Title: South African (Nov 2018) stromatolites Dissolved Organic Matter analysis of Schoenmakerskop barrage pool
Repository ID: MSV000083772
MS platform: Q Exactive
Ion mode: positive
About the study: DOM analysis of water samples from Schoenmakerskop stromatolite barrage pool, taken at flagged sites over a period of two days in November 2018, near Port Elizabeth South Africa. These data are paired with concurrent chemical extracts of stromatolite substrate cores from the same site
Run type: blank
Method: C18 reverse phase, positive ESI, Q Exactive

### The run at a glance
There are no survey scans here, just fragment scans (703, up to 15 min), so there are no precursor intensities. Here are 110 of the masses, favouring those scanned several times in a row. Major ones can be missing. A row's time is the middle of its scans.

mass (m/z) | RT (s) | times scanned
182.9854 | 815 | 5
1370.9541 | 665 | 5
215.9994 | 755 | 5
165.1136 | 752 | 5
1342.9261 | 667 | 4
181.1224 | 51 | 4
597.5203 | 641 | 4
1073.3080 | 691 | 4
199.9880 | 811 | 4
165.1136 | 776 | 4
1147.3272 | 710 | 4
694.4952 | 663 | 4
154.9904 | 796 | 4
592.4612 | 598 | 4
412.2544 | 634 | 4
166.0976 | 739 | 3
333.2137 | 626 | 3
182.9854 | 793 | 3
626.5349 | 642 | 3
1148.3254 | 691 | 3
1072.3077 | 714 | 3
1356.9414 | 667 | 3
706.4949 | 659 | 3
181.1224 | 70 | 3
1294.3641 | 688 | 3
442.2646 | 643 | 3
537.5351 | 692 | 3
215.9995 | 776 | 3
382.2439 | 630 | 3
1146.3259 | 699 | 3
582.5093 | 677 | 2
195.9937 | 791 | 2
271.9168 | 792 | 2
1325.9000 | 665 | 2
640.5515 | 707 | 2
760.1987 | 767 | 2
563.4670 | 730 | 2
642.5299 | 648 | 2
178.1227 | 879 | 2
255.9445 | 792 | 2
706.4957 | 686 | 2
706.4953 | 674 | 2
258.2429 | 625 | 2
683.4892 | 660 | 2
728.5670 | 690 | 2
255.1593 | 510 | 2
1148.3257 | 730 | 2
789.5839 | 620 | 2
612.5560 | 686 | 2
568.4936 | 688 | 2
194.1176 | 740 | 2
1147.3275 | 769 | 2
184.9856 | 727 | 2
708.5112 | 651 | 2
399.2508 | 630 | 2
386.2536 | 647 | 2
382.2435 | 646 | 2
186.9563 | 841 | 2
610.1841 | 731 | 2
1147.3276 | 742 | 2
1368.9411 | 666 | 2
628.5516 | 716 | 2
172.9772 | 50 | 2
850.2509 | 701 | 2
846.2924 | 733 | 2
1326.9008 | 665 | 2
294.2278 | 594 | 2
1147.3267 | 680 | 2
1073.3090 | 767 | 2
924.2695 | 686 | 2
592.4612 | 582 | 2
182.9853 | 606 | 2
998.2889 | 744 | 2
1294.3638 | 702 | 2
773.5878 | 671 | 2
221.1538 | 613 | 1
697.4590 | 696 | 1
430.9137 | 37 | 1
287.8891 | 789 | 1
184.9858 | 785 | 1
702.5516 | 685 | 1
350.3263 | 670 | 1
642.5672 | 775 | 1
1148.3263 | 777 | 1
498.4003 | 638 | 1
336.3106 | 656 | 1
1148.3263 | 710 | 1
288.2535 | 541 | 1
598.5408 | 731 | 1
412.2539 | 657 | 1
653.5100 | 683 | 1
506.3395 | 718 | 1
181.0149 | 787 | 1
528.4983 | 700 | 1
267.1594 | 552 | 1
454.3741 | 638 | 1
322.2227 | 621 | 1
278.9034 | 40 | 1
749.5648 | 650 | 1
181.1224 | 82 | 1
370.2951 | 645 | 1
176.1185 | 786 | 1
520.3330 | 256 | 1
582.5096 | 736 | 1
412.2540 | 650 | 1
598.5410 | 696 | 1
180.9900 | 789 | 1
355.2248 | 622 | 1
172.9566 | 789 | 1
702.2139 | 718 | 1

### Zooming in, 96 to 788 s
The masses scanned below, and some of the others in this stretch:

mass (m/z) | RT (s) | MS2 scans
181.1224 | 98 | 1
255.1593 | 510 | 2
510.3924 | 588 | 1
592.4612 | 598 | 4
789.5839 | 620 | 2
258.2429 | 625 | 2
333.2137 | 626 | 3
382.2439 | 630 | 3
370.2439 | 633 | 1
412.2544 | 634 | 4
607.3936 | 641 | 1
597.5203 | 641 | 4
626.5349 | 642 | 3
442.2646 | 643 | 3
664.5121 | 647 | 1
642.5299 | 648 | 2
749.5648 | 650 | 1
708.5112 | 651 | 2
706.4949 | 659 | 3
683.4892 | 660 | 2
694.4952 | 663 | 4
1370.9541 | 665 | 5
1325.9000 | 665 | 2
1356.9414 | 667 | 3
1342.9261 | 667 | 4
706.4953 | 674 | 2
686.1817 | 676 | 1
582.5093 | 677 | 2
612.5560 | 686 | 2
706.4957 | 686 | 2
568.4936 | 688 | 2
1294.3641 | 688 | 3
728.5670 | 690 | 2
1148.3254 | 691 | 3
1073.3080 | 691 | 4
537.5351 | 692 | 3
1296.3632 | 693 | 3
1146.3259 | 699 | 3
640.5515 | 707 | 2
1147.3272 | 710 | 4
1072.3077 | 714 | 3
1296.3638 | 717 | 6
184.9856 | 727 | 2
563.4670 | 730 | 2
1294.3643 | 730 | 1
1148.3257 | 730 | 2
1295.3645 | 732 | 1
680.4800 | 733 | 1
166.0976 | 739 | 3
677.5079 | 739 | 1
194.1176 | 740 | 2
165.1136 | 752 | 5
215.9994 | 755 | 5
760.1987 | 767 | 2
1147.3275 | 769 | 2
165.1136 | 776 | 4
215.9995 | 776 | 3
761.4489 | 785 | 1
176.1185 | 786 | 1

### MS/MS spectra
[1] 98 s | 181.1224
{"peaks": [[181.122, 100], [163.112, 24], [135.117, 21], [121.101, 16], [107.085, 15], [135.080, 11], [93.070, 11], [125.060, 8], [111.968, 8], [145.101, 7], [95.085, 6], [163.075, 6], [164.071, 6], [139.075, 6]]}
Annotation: Likely Dihydroactinidiolide, CC1(C)CCCC2(C)OC(=O)C=C12 or a close isomer (C11H16O2, [M+H]+). Estimated probability 0.74.
Fragment ions: 181.122 C11H17O2+ precursor; 163.112 C11H15O+; 145.101 C11H13+; 139.075 C8H11O2+; 135.117 C10H15+; 135.080 C9H11O+; 125.060 C7H9O2+; 121.101 C9H13+; 107.085 C8H11+; 95.085 C7H11+; 93.070 C7H9+
Ranked candidates for C11H16O2 [M+H]+: Dihydroactinidiolide, CC1(C)CCCC2(C)OC(=O)C=C12: 0.40; none of these: 0.60

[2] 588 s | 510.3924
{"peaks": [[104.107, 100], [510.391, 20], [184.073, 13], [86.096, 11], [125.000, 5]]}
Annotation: Likely the lipid LPC O-18:0 (C26H56NO6P, [M+H]+). Estimated probability 0.76.
Fragment ions: 510.391 C26H57NO6P+ precursor; 184.073 C5H15NO4P+; 125.000 C2H6O4P+; 104.107 C5H14NO+; 86.096 C5H12N+

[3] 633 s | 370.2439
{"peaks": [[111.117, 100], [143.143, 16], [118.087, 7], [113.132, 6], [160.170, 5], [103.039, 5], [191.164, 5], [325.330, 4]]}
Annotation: Tentative composition C16H36NO8+. Estimated probability 0.50.
Fragment ions: 191.164 C10H23O3+; 160.170 C9H22NO+; 143.143 C9H19O+; 113.132 C8H17+; 111.117 C8H15+; 103.039 C4H7O3+

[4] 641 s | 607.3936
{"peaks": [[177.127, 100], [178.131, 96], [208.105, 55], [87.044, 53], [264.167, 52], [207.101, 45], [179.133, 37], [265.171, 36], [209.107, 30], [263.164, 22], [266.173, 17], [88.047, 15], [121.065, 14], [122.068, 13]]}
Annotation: Small ions: 121.065 C8H9O+, 87.044 C4H7O2+.

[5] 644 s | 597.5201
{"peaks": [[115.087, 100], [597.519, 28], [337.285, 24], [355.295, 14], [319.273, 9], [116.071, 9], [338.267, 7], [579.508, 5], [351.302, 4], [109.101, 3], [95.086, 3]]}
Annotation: C35H69N2O5+; most likely C35H68N2O5 as [M+H]+. No structure assigned. Estimated probability 0.97. Likely class: Carboxylic acids and derivatives.
Fragment ions: 597.519 C35H69N2O5+ precursor; 579.508 C35H67N2O4+; 355.295 C20H39N2O3+; 337.285 C20H37N2O2+; 319.273 C20H35N2O+; 116.071 C5H10NO2+; 115.087 C5H11N2O+
Ranked candidates for C35H68N2O5 [M+H]+: CCCCCCCCCCCCC(CC(=O)NC(CCCN)C(=O)O)OC(=O)CCCCCCCCCCCC(C)C (in silico): 0.10; CC(C)CCCCCCCCCCCC(=O)OC(CCCCCCCCCC(C)C)CC(=O)NC(CCCN)C(=O)O (in silico): 0.05; CCCCCCCCCCCCCCC(=O)OC(CCCCCCC)CCCCCCC(=O)NC(CCCN)C(=O)O: 0.03; 5-amino-2-(9-undecanoyloxynonadecanoylamino)pentanoic acid, CCCCCCCCCCC(=O)OC(CCCCCCCCCC)CCCCCCCC(=O)NC(CCCN)C(=O)O: 0.03; none of these: 0.79

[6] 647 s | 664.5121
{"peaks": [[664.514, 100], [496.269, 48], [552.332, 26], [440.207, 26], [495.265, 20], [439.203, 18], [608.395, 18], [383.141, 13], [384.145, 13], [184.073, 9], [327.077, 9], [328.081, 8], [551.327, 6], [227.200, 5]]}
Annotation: Ion formula C37H71NNaO7+; adduct and structure open. Another ion of the same compound would help confirm this. Some main peaks are unassigned, so the spectrum may be mixed.

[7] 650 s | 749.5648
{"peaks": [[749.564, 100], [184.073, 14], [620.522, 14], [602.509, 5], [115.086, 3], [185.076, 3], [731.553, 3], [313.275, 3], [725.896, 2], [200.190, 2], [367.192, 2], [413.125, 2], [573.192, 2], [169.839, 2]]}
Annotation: Neutral losses: H2O to 731.553, C5H7NO3 to 620.522. Small ions: 115.086 C5H11N2O+.

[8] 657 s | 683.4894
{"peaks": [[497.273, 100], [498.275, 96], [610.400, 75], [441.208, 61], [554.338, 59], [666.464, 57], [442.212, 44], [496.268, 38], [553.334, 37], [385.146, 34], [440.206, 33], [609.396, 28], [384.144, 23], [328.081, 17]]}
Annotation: Neutral losses: NH3 to 666.464.

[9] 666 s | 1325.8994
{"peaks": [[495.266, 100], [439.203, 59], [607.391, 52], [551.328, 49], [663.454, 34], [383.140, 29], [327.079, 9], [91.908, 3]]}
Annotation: Tentatively Tris(2,4-di-tert-butylphenyl)phosphate, CC(C)(C)c1ccc(OP(=O)(Oc2ccc(C(C)(C)C)cc2C(C)(C)C)Oc2ccc(C(C)(C)C)cc2C(C)(C)C)c(C(C)(C)C)c1 (C42H63O4P, [2M+H]+). Another ion of the same compound would help confirm this. Estimated probability 0.63.
Fragment ions: 495.266 C30H40O4P+; 439.203 C26H32O4P+; 383.140 C22H24O4P+; 327.079 C18H16O4P+

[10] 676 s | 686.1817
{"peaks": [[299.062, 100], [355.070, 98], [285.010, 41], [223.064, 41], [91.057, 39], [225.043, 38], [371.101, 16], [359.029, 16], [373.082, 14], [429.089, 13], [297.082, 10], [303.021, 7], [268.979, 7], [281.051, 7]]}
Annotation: Likely siloxane background ion. Estimated probability 0.95.

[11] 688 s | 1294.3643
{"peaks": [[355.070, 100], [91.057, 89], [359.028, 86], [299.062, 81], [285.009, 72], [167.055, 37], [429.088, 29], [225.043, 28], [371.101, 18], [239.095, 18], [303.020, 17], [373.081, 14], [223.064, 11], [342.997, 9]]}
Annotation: Likely siloxane background ion. Estimated probability 0.95.

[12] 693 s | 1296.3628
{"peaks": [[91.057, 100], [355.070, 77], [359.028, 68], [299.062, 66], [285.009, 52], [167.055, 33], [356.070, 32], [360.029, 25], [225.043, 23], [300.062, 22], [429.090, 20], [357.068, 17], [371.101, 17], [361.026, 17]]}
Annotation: Likely siloxane background ion. Estimated probability 0.95.

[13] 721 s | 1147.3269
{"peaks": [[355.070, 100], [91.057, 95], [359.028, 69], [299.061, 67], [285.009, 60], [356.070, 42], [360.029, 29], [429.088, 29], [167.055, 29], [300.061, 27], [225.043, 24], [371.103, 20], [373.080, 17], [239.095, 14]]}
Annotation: Likely siloxane background ion. Estimated probability 0.95.

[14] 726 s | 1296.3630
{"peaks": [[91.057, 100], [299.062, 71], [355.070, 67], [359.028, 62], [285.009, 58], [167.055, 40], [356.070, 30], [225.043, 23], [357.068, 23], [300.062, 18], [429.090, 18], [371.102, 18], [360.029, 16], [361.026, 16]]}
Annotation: Likely siloxane background ion. Estimated probability 0.95.

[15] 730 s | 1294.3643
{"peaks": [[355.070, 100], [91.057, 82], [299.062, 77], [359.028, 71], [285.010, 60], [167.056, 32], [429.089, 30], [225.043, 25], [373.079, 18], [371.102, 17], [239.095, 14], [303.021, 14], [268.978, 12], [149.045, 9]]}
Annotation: Likely siloxane background ion. Estimated probability 0.95.

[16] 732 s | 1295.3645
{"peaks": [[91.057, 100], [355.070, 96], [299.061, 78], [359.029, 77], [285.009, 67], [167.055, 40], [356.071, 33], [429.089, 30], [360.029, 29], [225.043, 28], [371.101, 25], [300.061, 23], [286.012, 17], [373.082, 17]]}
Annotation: Likely siloxane background ion. Estimated probability 0.95.

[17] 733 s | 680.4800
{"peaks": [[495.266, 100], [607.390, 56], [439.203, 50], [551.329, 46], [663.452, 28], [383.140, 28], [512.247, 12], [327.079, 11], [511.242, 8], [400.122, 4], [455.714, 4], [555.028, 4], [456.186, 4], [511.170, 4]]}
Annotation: Likely Tris(2,4-di-tert-butylphenyl)phosphate, CC(C)(C)c1ccc(OP(=O)(Oc2ccc(C(C)(C)C)cc2C(C)(C)C)Oc2ccc(C(C)(C)C)cc2C(C)(C)C)c(C(C)(C)C)c1 (C42H63O4P, [M+NH4]+). Estimated probability 0.83. Likely class: Organic phosphoric acids and derivatives.
Fragment ions: 663.452 C42H64O4P+; 607.390 C38H56O4P+; 551.329 C34H48O4P+; 495.266 C30H40O4P+; 439.203 C26H32O4P+; 383.140 C22H24O4P+; 327.079 C18H16O4P+
Ranked candidates for C42H63O4P [M+NH4]+: Tris(2,4-di-tert-butylphenyl)phosphate, CC(C)(C)c1ccc(OP(=O)(Oc2ccc(C(C)(C)C)cc2C(C)(C)C)Oc2ccc(C(C)(C)C)cc2C(C)(C)C)c(C(C)(C)C)c1: 0.83; none of these: 0.17

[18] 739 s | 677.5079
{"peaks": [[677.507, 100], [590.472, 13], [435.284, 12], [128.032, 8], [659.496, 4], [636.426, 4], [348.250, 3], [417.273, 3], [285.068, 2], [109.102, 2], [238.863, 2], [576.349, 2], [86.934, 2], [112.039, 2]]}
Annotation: C37H70N2NaO7+; most likely C37H70N2O7 as [M+Na]+. No structure assigned. Estimated probability 0.96.
Fragment ions: 677.507 C37H70N2NaO7+ precursor; 659.496 C37H68N2NaO6+; 435.284 C22H40N2NaO5+; 417.273 C22H38N2NaO4+; 348.250 C19H35NNaO3+; 128.032 C3H7NNaO3+; 112.039 C5H6NO2+; 109.102 C8H13+
Ranked candidates for C37H70N2O7 [M+Na]+: CC(C)CCCCCCCCCCCC(=O)OC(CCCCCCCCCCCC(C)C)CC(=O)NCC(=O)NC(CO)C(=O)O: 0.50; NAGlySer 15:0/17:0, CCCCCCCCCCCCCCC(=O)OC(CCCCCCCC)CCCCCCCC(=O)NCC(=O)NC(CO)C(=O)O: 0.11; CCCC(C)CCCCCCCCCC(CC(=O)NCC(=O)NC(CO)C(=O)O)OC(=O)CCCCCCCCCCCC(C)C: 0.04; none of these: 0.35

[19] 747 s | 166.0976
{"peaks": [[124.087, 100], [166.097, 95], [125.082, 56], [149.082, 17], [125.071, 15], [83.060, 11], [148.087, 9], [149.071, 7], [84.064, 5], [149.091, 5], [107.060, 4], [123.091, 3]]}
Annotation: C8H12N3O+; most likely C8H11N3O as [M+H]+. No structure assigned. Estimated probability 0.88.
Fragment ions: 166.097 C8H12N3O+ precursor; 149.071 C8H9N2O+; 148.087 C8H10N3+; 125.071 C6H9N2O+; 124.087 C6H10N3+; 107.060 C6H7N2+; 83.060 C4H7N2+
Ranked candidates for C8H11N3O [M+H]+: N-(2,5-dimethylpyrimidin-4-yl)acetamide, CC(=O)Nc1nc(C)ncc1C (in silico): 0.09; CC(=O)Nc1cnc(C)nc1C (in silico): 0.04; CC(=O)Nc1nc(C)cnc1C (in silico): 0.04; none of these: 0.83

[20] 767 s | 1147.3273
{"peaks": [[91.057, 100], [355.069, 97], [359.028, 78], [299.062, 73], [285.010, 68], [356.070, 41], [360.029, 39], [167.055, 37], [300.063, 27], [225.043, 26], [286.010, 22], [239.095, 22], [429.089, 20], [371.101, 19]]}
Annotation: Likely siloxane background ion. Estimated probability 0.95.

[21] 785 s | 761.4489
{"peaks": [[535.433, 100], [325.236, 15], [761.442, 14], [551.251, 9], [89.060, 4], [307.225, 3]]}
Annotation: Likely the lipid SQDG 28:0 (C37H70O12S, [M+Na]+). Estimated probability 0.71.
Fragment ions: 761.442 C37H70NaO12S+ precursor; 535.433 C31H60NaO5+; 325.236 C17H34NaO4+; 89.060 C4H9O2+

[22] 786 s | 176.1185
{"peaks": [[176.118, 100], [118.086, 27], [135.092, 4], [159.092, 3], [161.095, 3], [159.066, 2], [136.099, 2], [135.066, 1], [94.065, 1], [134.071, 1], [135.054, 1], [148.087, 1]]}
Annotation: Ion formula C10H14N3+; adduct and structure open.

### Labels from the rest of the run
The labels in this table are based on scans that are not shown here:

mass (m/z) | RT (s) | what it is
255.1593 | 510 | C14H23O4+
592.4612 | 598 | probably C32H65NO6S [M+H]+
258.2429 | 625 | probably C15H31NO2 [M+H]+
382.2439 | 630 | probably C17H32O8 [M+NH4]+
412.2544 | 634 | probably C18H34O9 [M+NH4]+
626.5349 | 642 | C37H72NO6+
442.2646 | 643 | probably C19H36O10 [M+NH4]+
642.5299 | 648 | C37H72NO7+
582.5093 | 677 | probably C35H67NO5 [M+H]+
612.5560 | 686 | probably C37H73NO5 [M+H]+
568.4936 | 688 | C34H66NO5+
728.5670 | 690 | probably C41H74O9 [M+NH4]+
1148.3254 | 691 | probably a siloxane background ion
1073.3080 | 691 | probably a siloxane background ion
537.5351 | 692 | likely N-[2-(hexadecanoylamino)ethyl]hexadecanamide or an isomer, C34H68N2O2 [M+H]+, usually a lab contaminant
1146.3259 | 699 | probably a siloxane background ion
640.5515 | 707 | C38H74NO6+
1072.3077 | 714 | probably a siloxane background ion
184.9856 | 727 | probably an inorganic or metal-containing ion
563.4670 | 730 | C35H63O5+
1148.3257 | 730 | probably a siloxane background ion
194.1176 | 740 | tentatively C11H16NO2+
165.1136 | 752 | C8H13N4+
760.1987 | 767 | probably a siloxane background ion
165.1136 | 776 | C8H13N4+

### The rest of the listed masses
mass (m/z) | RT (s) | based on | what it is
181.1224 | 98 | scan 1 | likely Dihydroactinidiolide or an isomer, C11H16O2 [M+H]+
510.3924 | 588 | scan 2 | likely LPC O-18:0, C26H56NO6P [M+H]+
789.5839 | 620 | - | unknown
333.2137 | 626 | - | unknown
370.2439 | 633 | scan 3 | tentatively C16H36NO8+
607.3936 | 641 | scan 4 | unknown
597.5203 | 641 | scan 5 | probably C35H68N2O5 [M+H]+
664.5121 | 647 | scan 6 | probably C37H71NNaO7+ (the spectrum may be mixed)
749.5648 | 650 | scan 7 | unknown
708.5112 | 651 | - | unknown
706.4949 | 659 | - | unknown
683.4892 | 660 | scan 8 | unknown
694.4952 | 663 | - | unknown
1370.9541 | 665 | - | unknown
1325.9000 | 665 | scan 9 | tentatively Tris(2,4-di-tert-butylphenyl)phosphate, C42H63O4P [2M+H]+, usually a lab contaminant
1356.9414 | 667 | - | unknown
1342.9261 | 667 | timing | probably [2M+NH4]+ of the molecule that gives 1325.9000 (tentatively Tris(2,4-di-tert-butylphenyl)phosphate), usually a lab contaminant
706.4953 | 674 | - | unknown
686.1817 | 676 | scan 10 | probably a siloxane background ion
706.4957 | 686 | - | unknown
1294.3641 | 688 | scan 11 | probably a siloxane background ion
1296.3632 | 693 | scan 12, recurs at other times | probably a siloxane background ion (perhaps background, or a peak's tail)
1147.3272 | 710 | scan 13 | probably a siloxane background ion
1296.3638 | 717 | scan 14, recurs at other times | probably a siloxane background ion (perhaps background, or a peak's tail)
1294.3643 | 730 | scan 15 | probably a siloxane background ion
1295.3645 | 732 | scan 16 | probably a siloxane background ion
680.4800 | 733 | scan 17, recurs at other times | likely Tris(2,4-di-tert-butylphenyl)phosphate, C42H63O4P [M+NH4]+, usually a lab contaminant (perhaps background, or a peak's tail)
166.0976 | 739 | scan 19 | probably C8H11N3O [M+H]+
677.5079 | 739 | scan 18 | probably C37H70N2O7 [M+Na]+
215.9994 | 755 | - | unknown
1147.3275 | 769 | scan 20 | probably a siloxane background ion
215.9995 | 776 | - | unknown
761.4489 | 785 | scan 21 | likely SQDG 28:0, C37H70O12S [M+Na]+
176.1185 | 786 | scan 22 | probably C10H14N3+

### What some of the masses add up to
- At 665 s, 2 masses probably come from one molecule, tentatively Tris(2,4-di-tert-butylphenyl)phosphate (C42H63O4P), usually a lab contaminant: 1325.9000 [2M+H]+ and 1342.9261 [2M+NH4]+.